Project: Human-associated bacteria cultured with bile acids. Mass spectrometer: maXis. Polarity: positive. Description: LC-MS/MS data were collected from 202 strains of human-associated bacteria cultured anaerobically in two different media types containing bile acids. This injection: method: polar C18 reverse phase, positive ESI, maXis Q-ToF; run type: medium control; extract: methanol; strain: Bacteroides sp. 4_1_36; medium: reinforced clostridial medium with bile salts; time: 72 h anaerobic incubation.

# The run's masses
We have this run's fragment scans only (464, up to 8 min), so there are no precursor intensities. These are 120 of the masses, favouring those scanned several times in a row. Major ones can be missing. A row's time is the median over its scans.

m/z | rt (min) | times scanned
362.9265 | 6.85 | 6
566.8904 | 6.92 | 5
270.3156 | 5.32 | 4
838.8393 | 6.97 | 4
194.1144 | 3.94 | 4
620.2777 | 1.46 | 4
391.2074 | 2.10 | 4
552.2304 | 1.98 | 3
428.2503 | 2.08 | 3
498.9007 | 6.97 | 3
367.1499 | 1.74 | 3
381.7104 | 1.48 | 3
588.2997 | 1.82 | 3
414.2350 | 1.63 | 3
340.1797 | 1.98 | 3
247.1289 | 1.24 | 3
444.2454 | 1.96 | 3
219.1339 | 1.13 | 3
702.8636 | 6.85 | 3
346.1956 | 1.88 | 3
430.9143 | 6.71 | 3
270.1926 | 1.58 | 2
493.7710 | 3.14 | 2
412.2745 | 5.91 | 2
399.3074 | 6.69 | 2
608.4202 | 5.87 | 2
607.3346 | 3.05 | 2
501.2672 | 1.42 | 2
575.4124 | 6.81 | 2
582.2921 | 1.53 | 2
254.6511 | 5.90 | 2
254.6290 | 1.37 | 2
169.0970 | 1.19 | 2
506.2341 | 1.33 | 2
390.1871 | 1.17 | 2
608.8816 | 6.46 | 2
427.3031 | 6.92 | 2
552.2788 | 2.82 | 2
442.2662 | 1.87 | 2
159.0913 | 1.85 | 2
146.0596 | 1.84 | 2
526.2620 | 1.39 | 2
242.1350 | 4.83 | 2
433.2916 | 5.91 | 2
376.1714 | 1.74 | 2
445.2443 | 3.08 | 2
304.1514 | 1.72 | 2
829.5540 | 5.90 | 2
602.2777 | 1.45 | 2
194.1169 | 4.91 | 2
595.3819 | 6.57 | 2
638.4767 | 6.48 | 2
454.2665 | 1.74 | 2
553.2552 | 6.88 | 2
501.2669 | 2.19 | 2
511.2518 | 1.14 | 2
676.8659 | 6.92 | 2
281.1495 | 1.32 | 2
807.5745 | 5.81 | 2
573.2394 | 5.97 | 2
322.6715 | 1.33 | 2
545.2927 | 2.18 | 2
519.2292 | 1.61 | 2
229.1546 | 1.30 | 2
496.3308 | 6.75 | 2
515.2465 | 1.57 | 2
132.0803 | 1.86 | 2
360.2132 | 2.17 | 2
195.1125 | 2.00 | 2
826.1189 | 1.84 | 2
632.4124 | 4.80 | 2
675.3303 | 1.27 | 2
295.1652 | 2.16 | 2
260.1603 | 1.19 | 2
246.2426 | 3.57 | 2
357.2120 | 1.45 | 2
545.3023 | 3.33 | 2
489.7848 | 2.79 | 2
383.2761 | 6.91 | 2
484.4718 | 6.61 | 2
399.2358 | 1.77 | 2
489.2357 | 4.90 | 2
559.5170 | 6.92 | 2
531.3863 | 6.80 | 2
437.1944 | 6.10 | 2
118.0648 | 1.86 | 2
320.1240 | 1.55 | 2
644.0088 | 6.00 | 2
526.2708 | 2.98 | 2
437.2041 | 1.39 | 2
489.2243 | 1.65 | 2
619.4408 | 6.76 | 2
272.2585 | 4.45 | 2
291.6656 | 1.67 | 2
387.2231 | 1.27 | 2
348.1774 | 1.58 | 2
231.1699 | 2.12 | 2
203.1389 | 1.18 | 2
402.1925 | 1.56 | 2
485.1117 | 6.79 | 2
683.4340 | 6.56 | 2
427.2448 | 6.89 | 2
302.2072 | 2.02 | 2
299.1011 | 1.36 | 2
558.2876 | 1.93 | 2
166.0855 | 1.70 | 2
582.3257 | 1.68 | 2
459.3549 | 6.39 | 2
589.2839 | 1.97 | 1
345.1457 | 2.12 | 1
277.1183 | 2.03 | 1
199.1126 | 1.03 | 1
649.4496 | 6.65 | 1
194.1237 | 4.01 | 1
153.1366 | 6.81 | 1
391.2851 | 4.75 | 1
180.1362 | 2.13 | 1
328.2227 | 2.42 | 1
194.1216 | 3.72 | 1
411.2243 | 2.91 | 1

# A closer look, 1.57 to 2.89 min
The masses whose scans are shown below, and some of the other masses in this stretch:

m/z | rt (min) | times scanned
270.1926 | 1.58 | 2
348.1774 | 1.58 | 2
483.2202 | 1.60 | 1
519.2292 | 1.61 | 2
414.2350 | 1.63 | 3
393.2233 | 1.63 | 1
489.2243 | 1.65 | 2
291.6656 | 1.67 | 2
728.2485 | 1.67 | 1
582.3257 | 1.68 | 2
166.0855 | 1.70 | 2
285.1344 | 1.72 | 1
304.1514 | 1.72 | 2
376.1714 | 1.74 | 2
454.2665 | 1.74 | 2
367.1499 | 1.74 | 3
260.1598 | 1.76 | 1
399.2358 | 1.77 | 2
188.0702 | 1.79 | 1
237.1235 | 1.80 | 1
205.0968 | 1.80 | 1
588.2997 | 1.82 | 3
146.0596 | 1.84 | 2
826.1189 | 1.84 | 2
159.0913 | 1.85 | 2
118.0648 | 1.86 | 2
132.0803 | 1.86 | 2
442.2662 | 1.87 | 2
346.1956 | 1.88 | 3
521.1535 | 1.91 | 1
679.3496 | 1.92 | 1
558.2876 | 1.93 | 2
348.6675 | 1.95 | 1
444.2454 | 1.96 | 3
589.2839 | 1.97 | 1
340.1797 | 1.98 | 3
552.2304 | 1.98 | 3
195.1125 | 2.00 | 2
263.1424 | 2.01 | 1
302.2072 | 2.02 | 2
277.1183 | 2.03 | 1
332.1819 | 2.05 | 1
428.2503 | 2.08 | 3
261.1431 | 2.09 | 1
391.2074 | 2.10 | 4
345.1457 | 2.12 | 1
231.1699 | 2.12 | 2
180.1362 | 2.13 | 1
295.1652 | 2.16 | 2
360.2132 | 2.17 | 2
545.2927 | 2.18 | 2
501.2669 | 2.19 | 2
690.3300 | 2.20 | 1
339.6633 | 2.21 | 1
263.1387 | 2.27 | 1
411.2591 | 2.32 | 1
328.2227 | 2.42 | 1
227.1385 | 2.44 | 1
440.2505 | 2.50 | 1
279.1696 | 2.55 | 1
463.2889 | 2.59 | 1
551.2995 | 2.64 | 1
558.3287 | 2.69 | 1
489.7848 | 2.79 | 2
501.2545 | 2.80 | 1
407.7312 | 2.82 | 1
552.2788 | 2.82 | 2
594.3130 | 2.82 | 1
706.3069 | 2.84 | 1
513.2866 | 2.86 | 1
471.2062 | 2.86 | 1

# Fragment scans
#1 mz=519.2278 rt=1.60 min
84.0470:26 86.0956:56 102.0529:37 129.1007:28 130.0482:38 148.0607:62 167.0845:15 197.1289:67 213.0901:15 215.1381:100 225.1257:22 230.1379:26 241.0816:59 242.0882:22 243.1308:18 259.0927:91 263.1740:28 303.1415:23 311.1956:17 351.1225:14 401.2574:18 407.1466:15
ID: Likely formula C21H34N4O11 ([M+H]+, ion C21H35N4O11+). Class: Polypeptides.
Ranked candidates for C21H34N4O11 [M+H]+: 9% CC(C)CC(NC(=O)C(N)CCC(=O)O)C(=O)NC(CCC(=O)O)C(=O)NC(CCC(=O)O)C(=O)O (in silico); 4% CCC(C)C(NC(=O)C(N)CCC(=O)O)C(=O)NC(CCC(=O)O)C(=O)NC(CCC(=O)O)C(=O)O (in silico); 87% other
Peaks: 86.0956 = C5H12N+; 148.0607 = C5H10NO4+; 167.0845 = C13H11+; 197.1289 = C10H17N2O2+; 213.0901 = C14H13O2+; 215.1381 = C10H19N2O3+; 225.1257 = C14H15N3+•; 230.1379 = C11H20NO4+; 241.0816 = C10H13N2O5+; 242.0882 = C7H16NO8+; 243.1308 = C6H19N4O6+; 259.0927 = C10H15N2O6+; 263.1740 = C15H23N2O2+; 303.1415 = C9H23N2O9+; 311.1956 = C16H27N2O4+; 407.1466 = C19H23N2O8+

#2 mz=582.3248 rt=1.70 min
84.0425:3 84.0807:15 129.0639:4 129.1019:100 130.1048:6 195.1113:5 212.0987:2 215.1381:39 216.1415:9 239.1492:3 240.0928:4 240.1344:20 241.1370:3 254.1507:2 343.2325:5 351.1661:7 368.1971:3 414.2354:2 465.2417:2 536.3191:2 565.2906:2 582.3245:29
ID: Likely formula C26H43N7O8 ([M+H]+, ion C26H44N7O8+). Class: Polypeptides.
Peaks: 84.0807 = C5H10N+; 215.1381 = C10H19N2O3+; 240.0928 = C5H14N5O6+; 240.1344 = C11H18N3O3+; 351.1661 = C16H23N4O5+; 582.3245 = C26H44N7O8+ (precursor)

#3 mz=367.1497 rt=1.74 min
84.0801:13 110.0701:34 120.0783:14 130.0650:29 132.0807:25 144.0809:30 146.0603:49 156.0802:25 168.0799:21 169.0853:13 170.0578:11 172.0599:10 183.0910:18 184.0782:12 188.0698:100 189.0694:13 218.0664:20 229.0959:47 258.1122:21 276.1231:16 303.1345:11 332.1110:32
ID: [M+H]+ of C17H22N2O7. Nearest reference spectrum 1-beta-D-Glucopyranosyl-L-tryptophan, NC(Cc1cn(C2OC(CO)C(O)C(O)C2O)c2ccccc12)C(=O)O; the fit is partial, so an isomer is as likely. Compound class: Nucleosides, nucleotides, and analogues / Nucleoside and nucleotide analogues.
Peaks: 130.0650 = C9H8N+; 132.0807 = C9H10N+; 144.0809 = C10H10N+; 146.0603 = C9H8NO+; 156.0802 = C11H10N+; 168.0799 = C12H10N+ (C5H13NO7 lost); 170.0578 = C8H10O4+•; 172.0599 = C7H10NO4+ (C10H13NO3 lost); 183.0910 = C12H11N2+ (C5H12O7 lost); 188.0698 = C11H10NO2+ (C6H13NO5 lost); 218.0664 = C8H12NO6+ (C9H11NO lost); 229.0959 = C13H13N2O2+ (C4H10O5 lost); 258.1122 = C15H16NO3+ (C2H7NO4 lost); 276.1231 = C15H18NO4+ (C2H5NO3 lost); 303.1345 = C16H19N2O4+ (CH2O2 + H2O lost); 332.1110 = C17H18NO6+ (H2O + NH3 lost)

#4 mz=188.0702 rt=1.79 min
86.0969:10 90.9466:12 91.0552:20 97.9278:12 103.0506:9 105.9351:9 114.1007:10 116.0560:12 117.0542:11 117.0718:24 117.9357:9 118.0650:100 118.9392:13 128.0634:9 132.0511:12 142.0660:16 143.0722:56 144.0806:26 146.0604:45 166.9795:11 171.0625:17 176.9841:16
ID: Ion formula C11H10NO2+; adduct and structure open.
Peaks: 91.0552 = C7H7+ (C4H3NO2 lost); 118.0650 = C8H8N+ (C3H2O2 lost); 142.0660 = C10H8N+ (CH2O2 lost); 143.0722 = C10H9N+•; 144.0806 = C10H10N+ (CO2 lost); 146.0604 = C9H8NO+ (C2H2O lost)

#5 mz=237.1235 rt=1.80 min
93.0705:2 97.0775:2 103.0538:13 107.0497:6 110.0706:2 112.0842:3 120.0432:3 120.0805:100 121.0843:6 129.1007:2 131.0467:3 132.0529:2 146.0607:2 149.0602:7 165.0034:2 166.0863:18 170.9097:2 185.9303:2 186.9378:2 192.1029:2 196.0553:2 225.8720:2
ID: Likely formula C12H16N2O3 ([M+H]+, ion C12H17N2O3+). Class: Carboxylic acids and derivatives.
Ranked candidates for C12H16N2O3 [M+H]+: 14% 2-(ethylcarbamoylamino)-3-phenylpropanoic acid, CCNC(=O)NC(Cc1ccccc1)C(=O)O; 11% Ala-phe, CC(N)C(=O)NC(Cc1ccccc1)C(=O)O; 5% beta-Ala-Phe, NCCC(=O)NC(Cc1ccccc1)C(=O)O; 70% other
Peaks: 103.0538 = C8H7+ (C4H10N2O3 lost); 107.0497 = C7H7O+ (C5H10N2O2 lost); 120.0805 = C8H10N+ (C4H7NO3 lost); 149.0602 = C9H9O2+ (C3H8N2O lost); 166.0863 = C9H12NO2+ (C3H5NO lost)

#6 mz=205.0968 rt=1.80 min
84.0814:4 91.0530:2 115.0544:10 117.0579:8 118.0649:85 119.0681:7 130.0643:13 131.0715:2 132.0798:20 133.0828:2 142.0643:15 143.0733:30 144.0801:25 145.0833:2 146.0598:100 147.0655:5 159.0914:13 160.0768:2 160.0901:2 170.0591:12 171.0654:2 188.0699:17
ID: [M+H]+ of Tryptophan (C11H12N2O2); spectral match. NC(Cc1c[nH]c2ccccc12)C(=O)O.
Peaks: 115.0544 = C9H7+ (C2H6N2O2 lost); 118.0649 = C8H8N+ (C3H5NO2 lost); 130.0643 = C9H8N+ indolylmethyl (quinolinium); 132.0798 = C9H10N+ (C2H3NO2 lost); 142.0643 = C10H8N+ (CH5NO2 lost); 143.0733 = C10H9N+•; 144.0801 = C10H10N+ (CH3NO2 lost); 146.0598 = C9H8NO+ (C2H5NO lost); 159.0914 = C10H11N2+ tryptophan immonium; 170.0591 = C11H8NO+ (H2O + NH3 lost); 188.0699 = C11H10NO2+ (NH3 lost)

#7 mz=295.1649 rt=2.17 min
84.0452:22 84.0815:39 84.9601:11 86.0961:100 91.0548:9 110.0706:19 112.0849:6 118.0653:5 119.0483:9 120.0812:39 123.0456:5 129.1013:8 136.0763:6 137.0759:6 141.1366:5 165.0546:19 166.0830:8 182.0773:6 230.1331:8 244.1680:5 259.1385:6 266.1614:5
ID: Tentatively H-Leu-Tyr-OH, CC(C)CC(N)C(=O)NC(Cc1ccc(O)cc1)C(=O)O or a related isomer (C15H22N2O4, [M+H]+).
Ranked candidates for C15H22N2O4 [M+H]+: 23% H-Leu-Tyr-OH, CC(C)CC(N)C(=O)NC(Cc1ccc(O)cc1)C(=O)O; 6% Ile-Tyr, CCC(C)C(N)C(=O)NC(Cc1ccc(O)cc1)C(=O)O; 71% other
Peaks: 84.0452 = C4H6NO+; 84.0815 = C5H10N+; 86.0961 = C5H12N+; 91.0548 = C7H7+; 118.0653 = C8H8N+ (C7H15NO4 lost); 119.0483 = C8H7O+ (C7H16N2O3 lost); 120.0812 = C8H10N+ (C7H13NO4 lost); 136.0763 = C8H10NO+ (C7H13NO3 lost); 165.0546 = C9H9O3+ (C6H14N2O lost)

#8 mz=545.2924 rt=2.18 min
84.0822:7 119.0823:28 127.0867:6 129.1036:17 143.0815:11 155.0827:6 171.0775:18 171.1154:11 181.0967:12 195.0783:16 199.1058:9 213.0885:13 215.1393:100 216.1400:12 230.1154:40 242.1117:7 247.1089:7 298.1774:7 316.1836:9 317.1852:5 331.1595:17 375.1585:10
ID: Likely formula C23H40N6O9 ([M+H]+, ion C23H41N6O9+).
Ranked candidates for C23H40N6O9 [M+H]+: 12% CC(C)C(NC(=O)C1CCCN1C(=O)C(NC(=O)C(CCC(N)=O)NC(=O)C(N)C(C)O)C(C)O)C(=O)O (in silico); 88% other
Peaks: 119.0823 = C4H11N2O2+; 127.0867 = C6H11N2O+; 143.0815 = C6H11N2O2+; 181.0967 = C9H13N2O2+; 195.0783 = C12H9N3+•; 213.0885 = C10H9N6+; 215.1393 = C10H19N2O3+; 247.1089 = C13H15N2O3+; 316.1836 = C9H26N5O7+; 317.1852 = C18H25N2O3+; 331.1595 = C13H23N4O6+

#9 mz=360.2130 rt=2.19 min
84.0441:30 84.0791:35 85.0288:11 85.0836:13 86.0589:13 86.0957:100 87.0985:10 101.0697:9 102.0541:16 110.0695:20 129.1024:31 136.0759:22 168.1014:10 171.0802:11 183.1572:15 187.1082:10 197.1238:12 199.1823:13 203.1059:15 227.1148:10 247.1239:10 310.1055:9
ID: Low-mass fragments fit 136.0759 C8H10NO+, 102.0541 C4H8NO2+, 86.0957 C5H12N+, 85.0288 C4H5O2+, 84.0441 C4H6NO+.

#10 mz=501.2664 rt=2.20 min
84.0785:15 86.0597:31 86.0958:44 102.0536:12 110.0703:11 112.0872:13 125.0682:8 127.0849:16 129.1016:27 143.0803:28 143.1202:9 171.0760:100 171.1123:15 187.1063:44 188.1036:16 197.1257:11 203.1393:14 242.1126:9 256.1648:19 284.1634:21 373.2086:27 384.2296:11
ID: Likely formula C21H36N6O8 ([M+H]+, ion C21H37N6O8+).
Ranked candidates for C21H36N6O8 [M+H]+: 11% CCC(C)C(NC(=O)CNC(=O)C1CC(O)CN1C(=O)C(C)NC(=O)CN)C(=O)NC(C)C(=O)O (in silico); 89% other
Peaks: 86.0597 = C4H8NO+; 86.0958 = C5H12N+; 110.0703 = C5H8N3+; 112.0872 = C5H10N3+; 171.0760 = C7H11N2O3+; 171.1123 = C8H15N2O2+; 188.1036 = C7H14N3O3+; 203.1393 = C9H19N2O3+; 242.1126 = C10H16N3O4+; 256.1648 = C12H22N3O3+; 284.1634 = C18H22NO2+; 373.2086 = C16H29N4O6+ (C5H8N2O2 lost)

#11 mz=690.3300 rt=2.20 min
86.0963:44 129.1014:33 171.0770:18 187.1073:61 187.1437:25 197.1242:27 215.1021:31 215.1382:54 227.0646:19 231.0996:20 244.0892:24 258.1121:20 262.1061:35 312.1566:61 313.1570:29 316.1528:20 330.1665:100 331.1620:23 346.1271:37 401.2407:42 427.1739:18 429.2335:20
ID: Low-mass fragments fit 86.0963 C5H12N+.

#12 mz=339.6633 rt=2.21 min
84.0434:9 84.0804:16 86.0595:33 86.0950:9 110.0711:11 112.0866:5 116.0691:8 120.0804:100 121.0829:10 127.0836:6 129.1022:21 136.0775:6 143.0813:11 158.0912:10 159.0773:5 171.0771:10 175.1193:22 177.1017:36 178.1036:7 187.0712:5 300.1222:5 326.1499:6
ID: Low-mass fragments fit 120.0804 C8H10N+, 112.0866 C5H10N3+, 110.0711 C5H8N3+, 86.0595 C4H8NO+, 84.0804 C5H10N+.

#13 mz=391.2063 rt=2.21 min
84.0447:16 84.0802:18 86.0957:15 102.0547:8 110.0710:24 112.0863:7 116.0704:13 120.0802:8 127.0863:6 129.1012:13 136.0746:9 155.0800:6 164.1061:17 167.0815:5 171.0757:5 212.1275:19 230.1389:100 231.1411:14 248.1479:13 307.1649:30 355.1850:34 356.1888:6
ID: Likely formula C17H30N2O8 ([M+H]+, ion C17H31N2O8+). Class: Carboxylic acids and derivatives. A better scan would help confirm this.
Ranked candidates for C17H30N2O8 [M+H]+: 14% CC(C)CC(NCC(=O)C(O)C(O)C(O)CO)C(=O)N1CCCC1C(=O)O (in silico); 86% other
Peaks: 84.0447 = C4H6NO+; 84.0802 = C5H10N+; 86.0957 = C5H12N+; 102.0547 = C4H8NO2+; 116.0704 = C5H10NO2+; 120.0802 = C8H10N+; 127.0863 = C6H11N2O+; 164.1061 = C10H14NO+; 167.0815 = C8H11N2O2+; 171.0757 = C7H11N2O3+; 212.1275 = C11H18NO3+ (C6H13NO5 lost); 230.1389 = C11H20NO4+ (C6H11NO4 lost); 248.1479 = C11H22NO5+ (C6H9NO3 lost); 307.1649 = C16H23N2O4+; 355.1850 = C17H27N2O6+ (2 H2O lost)

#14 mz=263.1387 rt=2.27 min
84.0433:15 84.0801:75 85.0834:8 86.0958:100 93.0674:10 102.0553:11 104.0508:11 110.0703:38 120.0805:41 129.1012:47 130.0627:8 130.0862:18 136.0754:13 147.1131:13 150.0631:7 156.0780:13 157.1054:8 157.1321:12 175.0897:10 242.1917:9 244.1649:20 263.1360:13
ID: Likely formula C14H18N2O3 ([M+H]+, ion C14H19N2O3+). A better scan would help confirm this.
Peaks: 84.0801 = C5H10N+ (C9H9NO3 lost); 86.0958 = C5H12N+ (C9H7NO3 lost); 102.0553 = C4H8NO2+ (C10H11NO lost); 120.0805 = C8H10N+ (C6H9NO3 lost); 130.0862 = C6H12NO2+ (C8H7NO lost); 136.0754 = C8H10NO+ (C6H9NO2 lost); 147.1131 = C6H15N2O2+ (C8H4O lost); 263.1360 = C14H19N2O3+ (precursor)

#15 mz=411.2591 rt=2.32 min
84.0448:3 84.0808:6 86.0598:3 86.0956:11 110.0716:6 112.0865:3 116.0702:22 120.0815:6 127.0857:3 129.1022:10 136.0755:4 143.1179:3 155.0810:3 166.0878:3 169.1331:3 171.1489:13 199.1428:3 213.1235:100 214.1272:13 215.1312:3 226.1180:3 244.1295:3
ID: Likely CC(C)C(N)C(=O)NC(C(=O)N1CCCC1C(=O)N1CCCC1C(=O)O)C(C)C or a close isomer (C20H34N4O5, [M+H]+).
Peaks: 84.0808 = C5H10N+; 86.0956 = C5H12N+; 110.0716 = C5H8N3+; 116.0702 = C5H10NO2+; 120.0815 = C8H10N+; 136.0755 = C8H10NO+; 171.1489 = C9H19N2O+; 213.1235 = C10H17N2O3+ (C10H18N2O2 lost)

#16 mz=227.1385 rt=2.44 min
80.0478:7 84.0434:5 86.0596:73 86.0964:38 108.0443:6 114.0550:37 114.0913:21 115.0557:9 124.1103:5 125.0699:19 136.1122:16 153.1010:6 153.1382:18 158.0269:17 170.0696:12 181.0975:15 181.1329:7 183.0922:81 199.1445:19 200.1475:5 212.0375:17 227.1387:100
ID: Ion formula C11H19N2O3+; adduct and structure open. Class: Carboxylic acids and derivatives.
Peaks: 86.0596 = C4H8NO+ (C7H11NO2 lost); 86.0964 = C5H12N+ (C6H7NO3 lost); 108.0443 = C6H6NO+ (C5H13NO2 lost); 114.0550 = C5H8NO2+ (C6H11NO lost); 114.0913 = C6H12NO+ (C5H7NO2 lost); 136.1122 = C9H14N+ (C2H5NO3 lost); 153.1382 = C9H17N2+ (C2H2O3 lost); 181.0975 = C9H13N2O2+ (C2H6O lost); 181.1329 = C10H17N2O+ (CH2O2 lost); 199.1445 = C10H19N2O2+ (CO lost); 227.1387 = C11H19N2O3+ (precursor)

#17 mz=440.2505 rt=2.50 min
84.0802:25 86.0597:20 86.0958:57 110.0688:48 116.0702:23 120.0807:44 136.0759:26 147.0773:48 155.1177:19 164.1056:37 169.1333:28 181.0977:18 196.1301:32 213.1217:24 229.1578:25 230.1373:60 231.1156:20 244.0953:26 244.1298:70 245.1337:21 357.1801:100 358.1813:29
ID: Likely formula C20H33N5O6 ([M+H]+, ion C20H34N5O6+). A better scan would help confirm this.
Ranked candidates for C20H33N5O6 [M+H]+: 28% CC(C)CC(NC(=O)C1CCCN1C(=O)CN)C(=O)NCC(=O)N1CCCC1C(=O)O; 11% CCC(C)C(NC(=O)C1CCCN1C(=O)CN)C(=O)NCC(=O)N1CCCC1C(=O)O; 61% other
Peaks: 84.0802 = C5H10N+; 86.0597 = C4H8NO+; 86.0958 = C5H12N+; 116.0702 = C5H10NO2+; 120.0807 = C8H10N+; 136.0759 = C8H10NO+; 147.0773 = C5H11N2O3+; 155.1177 = C8H15N2O+; 164.1056 = C8H12N4+•; 169.1333 = C9H17N2O+; 181.0977 = C9H13N2O2+; 196.1301 = C6H18N3O4+; 213.1217 = C8H15N5O2+•; 229.1578 = C16H21O+; 244.0953 = C11H16O6+•; 244.1298 = C10H18N3O4+ (C10H16N2O2 lost)

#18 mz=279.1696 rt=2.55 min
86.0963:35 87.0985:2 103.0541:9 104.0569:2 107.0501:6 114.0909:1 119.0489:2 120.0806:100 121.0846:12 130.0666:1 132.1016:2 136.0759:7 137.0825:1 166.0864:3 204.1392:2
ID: Tentatively H-Phe-Leu-OH, CC(C)CC(NC(=O)C(N)Cc1ccccc1)C(=O)O or a related isomer (C15H22N2O3, [M+H]+). Class: Carboxylic acids and derivatives.
Peaks: 86.0963 = C5H12N+ (C10H11NO3 lost); 103.0541 = C8H7+ (C7H16N2O3 lost); 120.0806 = C8H10N+ (C7H13NO3 lost); 136.0759 = C8H10NO+ (C7H13NO2 lost)

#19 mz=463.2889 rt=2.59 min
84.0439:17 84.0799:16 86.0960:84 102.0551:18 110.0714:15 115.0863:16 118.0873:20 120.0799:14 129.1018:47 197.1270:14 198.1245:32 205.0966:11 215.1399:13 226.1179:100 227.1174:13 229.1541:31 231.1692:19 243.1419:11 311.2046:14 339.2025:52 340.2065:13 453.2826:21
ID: Low-mass fragments fit 120.0799 C8H10N+, 115.0863 C5H11N2O+, 102.0551 C4H8NO2+, 86.0960 C5H12N+, 84.0799 C5H10N+, 84.0439 C4H6NO+.

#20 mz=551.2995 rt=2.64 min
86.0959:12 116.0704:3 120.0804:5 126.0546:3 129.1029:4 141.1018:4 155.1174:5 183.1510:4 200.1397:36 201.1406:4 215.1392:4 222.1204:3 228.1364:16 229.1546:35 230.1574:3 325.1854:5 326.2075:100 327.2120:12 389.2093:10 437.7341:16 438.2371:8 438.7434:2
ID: Low-mass fragments fit 120.0804 C8H10N+, 86.0959 C5H12N+.

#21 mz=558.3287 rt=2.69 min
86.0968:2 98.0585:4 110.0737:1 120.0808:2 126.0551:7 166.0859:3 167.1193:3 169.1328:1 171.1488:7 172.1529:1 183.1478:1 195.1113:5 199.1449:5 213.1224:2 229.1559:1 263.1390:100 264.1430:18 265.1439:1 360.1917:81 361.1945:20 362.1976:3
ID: Likely CC(C)C(N)C(=O)NC(C(=O)N1CCCC1C(=O)N1CCCC1C(=O)NC(Cc1ccccc1)C(=O)O)C(C)C or a close isomer (C29H43N5O6, [M+H]+).
Peaks: 126.0551 = C6H8NO2+; 171.1488 = C9H19N2O+; 199.1449 = C10H19N2O2+; 263.1390 = C14H19N2O3+; 360.1917 = C19H26N3O4+ (C10H18N2O2 lost)

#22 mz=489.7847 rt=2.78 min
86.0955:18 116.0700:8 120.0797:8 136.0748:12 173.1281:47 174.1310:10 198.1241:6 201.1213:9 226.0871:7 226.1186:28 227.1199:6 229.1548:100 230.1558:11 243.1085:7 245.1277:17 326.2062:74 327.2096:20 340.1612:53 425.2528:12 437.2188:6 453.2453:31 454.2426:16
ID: Low-mass fragments fit 116.0700 C5H10NO2+, 86.0955 C5H12N+.

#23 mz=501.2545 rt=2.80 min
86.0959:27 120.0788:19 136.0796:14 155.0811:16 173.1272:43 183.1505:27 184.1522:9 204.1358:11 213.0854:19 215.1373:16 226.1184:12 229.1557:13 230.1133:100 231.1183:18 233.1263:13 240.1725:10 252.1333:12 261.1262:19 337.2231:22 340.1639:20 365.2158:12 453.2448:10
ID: Low-mass fragments fit 86.0959 C5H12N+.

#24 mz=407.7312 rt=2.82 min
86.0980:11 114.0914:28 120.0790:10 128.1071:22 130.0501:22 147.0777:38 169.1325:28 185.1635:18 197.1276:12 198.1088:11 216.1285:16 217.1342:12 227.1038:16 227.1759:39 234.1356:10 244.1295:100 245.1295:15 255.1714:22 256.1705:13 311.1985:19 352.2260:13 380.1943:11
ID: Low-mass fragments fit 130.0501 C5H8NO3+, 128.1071 C7H14NO+.

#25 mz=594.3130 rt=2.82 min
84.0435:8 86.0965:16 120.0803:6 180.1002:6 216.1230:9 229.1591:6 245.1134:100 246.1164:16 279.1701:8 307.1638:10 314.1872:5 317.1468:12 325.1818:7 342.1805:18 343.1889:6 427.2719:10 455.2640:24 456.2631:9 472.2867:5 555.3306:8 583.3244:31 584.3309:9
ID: Low-mass fragments fit 120.0803 C8H10N+, 86.0965 C5H12N+, 84.0435 C4H6NO+.

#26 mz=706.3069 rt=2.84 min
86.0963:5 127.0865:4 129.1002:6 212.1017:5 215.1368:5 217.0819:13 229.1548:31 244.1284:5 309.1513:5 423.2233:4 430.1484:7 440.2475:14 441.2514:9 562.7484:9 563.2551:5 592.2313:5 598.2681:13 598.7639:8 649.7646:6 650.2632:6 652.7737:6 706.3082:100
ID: Low-mass fragments fit 86.0963 C5H12N+.

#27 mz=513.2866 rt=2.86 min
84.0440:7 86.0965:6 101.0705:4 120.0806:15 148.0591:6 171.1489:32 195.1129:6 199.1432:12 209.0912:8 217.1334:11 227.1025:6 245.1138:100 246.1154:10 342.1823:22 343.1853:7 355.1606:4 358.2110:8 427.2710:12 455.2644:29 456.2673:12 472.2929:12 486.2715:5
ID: Low-mass fragments fit 120.0806 C8H10N+, 86.0965 C5H12N+, 84.0440 C4H6NO+.

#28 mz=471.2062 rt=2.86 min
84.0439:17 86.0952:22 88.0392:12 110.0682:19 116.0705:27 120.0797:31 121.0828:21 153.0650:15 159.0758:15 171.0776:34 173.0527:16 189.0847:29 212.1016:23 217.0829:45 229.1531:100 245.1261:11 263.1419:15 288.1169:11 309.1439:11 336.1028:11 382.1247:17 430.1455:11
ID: Low-mass fragments fit 159.0758 C6H11N2O3+, 116.0705 C5H10NO2+, 88.0392 C3H6NO2+, 84.0439 C4H6NO+.

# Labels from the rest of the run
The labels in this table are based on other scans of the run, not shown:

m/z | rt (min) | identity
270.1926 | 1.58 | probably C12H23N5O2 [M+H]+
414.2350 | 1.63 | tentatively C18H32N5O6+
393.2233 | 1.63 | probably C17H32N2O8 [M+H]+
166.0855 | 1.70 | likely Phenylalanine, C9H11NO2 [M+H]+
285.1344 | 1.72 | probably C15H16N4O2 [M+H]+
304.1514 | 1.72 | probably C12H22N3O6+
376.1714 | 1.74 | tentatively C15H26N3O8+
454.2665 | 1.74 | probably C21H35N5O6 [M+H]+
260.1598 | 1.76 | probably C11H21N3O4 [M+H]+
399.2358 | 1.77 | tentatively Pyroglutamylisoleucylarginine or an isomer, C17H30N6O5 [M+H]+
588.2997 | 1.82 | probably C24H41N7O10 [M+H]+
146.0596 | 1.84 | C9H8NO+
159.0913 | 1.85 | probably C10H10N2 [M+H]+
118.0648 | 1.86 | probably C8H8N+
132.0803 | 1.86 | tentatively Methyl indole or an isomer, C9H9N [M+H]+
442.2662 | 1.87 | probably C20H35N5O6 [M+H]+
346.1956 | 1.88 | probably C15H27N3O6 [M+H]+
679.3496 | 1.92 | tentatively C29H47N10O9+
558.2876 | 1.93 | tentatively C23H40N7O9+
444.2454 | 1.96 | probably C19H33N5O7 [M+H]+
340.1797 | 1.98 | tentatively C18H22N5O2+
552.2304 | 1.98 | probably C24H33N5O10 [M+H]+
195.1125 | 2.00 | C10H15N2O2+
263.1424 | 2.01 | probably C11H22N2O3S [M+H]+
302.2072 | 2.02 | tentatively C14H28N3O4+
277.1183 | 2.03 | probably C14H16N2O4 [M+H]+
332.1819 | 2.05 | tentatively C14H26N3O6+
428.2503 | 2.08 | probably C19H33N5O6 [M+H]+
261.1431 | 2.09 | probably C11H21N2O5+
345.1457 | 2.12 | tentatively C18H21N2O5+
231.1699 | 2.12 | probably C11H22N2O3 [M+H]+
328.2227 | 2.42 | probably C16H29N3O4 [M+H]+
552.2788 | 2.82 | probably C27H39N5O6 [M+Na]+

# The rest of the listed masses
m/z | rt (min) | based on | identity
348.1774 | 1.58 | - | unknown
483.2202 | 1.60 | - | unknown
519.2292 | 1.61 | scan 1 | probably C21H34N4O11 [M+H]+
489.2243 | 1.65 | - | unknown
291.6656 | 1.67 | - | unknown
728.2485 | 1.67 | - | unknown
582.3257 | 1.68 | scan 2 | probably C26H43N7O8 [M+H]+
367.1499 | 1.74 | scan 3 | tentatively 1-beta-D-Glucopyranosyl-L-tryptophan or an isomer, C17H22N2O7 [M+H]+
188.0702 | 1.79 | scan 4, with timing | probably [M+H-NH3]+ of the molecule that gives 205.0968 (putatively Tryptophan)
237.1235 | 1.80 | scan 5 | probably C12H16N2O3 [M+H]+
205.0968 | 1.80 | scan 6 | putatively Tryptophan, C11H12N2O2 [M+H]+
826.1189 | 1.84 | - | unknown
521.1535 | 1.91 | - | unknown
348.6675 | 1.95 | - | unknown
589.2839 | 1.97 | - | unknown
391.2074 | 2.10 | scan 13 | probably C17H30N2O8 [M+H]+
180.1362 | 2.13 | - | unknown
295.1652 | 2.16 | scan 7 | tentatively H-Leu-Tyr-OH or an isomer, C15H22N2O4 [M+H]+
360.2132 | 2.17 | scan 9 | unknown
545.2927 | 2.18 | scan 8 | probably C23H40N6O9 [M+H]+
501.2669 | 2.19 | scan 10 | probably C21H36N6O8 [M+H]+
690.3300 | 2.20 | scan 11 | unknown
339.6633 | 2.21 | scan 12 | unknown
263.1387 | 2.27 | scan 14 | probably C14H18N2O3 [M+H]+
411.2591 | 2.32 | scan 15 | likely CC(C)C(N)C(=O)NC(C(=O)N1CCCC1C(=O)N1CCCC1C(=O)O)C(C)C or an isomer, C20H34N4O5 [M+H]+
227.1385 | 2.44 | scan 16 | C11H19N2O3+
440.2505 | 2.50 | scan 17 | probably C20H33N5O6 [M+H]+
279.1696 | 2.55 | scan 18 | tentatively H-Phe-Leu-OH or an isomer, C15H22N2O3 [M+H]+
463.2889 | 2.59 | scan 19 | unknown
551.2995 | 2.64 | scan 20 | unknown
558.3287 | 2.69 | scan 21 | likely CC(C)C(N)C(=O)NC(C(=O)N1CCCC1C(=O)N1CCCC1C(=O)NC(Cc1ccccc1)C(=O)O)C(C)C or an isomer, C29H43N5O6 [M+H]+
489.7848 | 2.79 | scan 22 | unknown
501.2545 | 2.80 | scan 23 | unknown
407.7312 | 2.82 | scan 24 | unknown
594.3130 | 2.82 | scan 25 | unknown
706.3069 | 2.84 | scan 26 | unknown
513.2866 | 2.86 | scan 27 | unknown
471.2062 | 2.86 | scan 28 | unknown

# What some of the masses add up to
- At 1.80 min, 2 masses probably come from one molecule, putatively Tryptophan (C11H12N2O2): 205.0968 [M+H]+ and 188.0702 [M+H-NH3]+.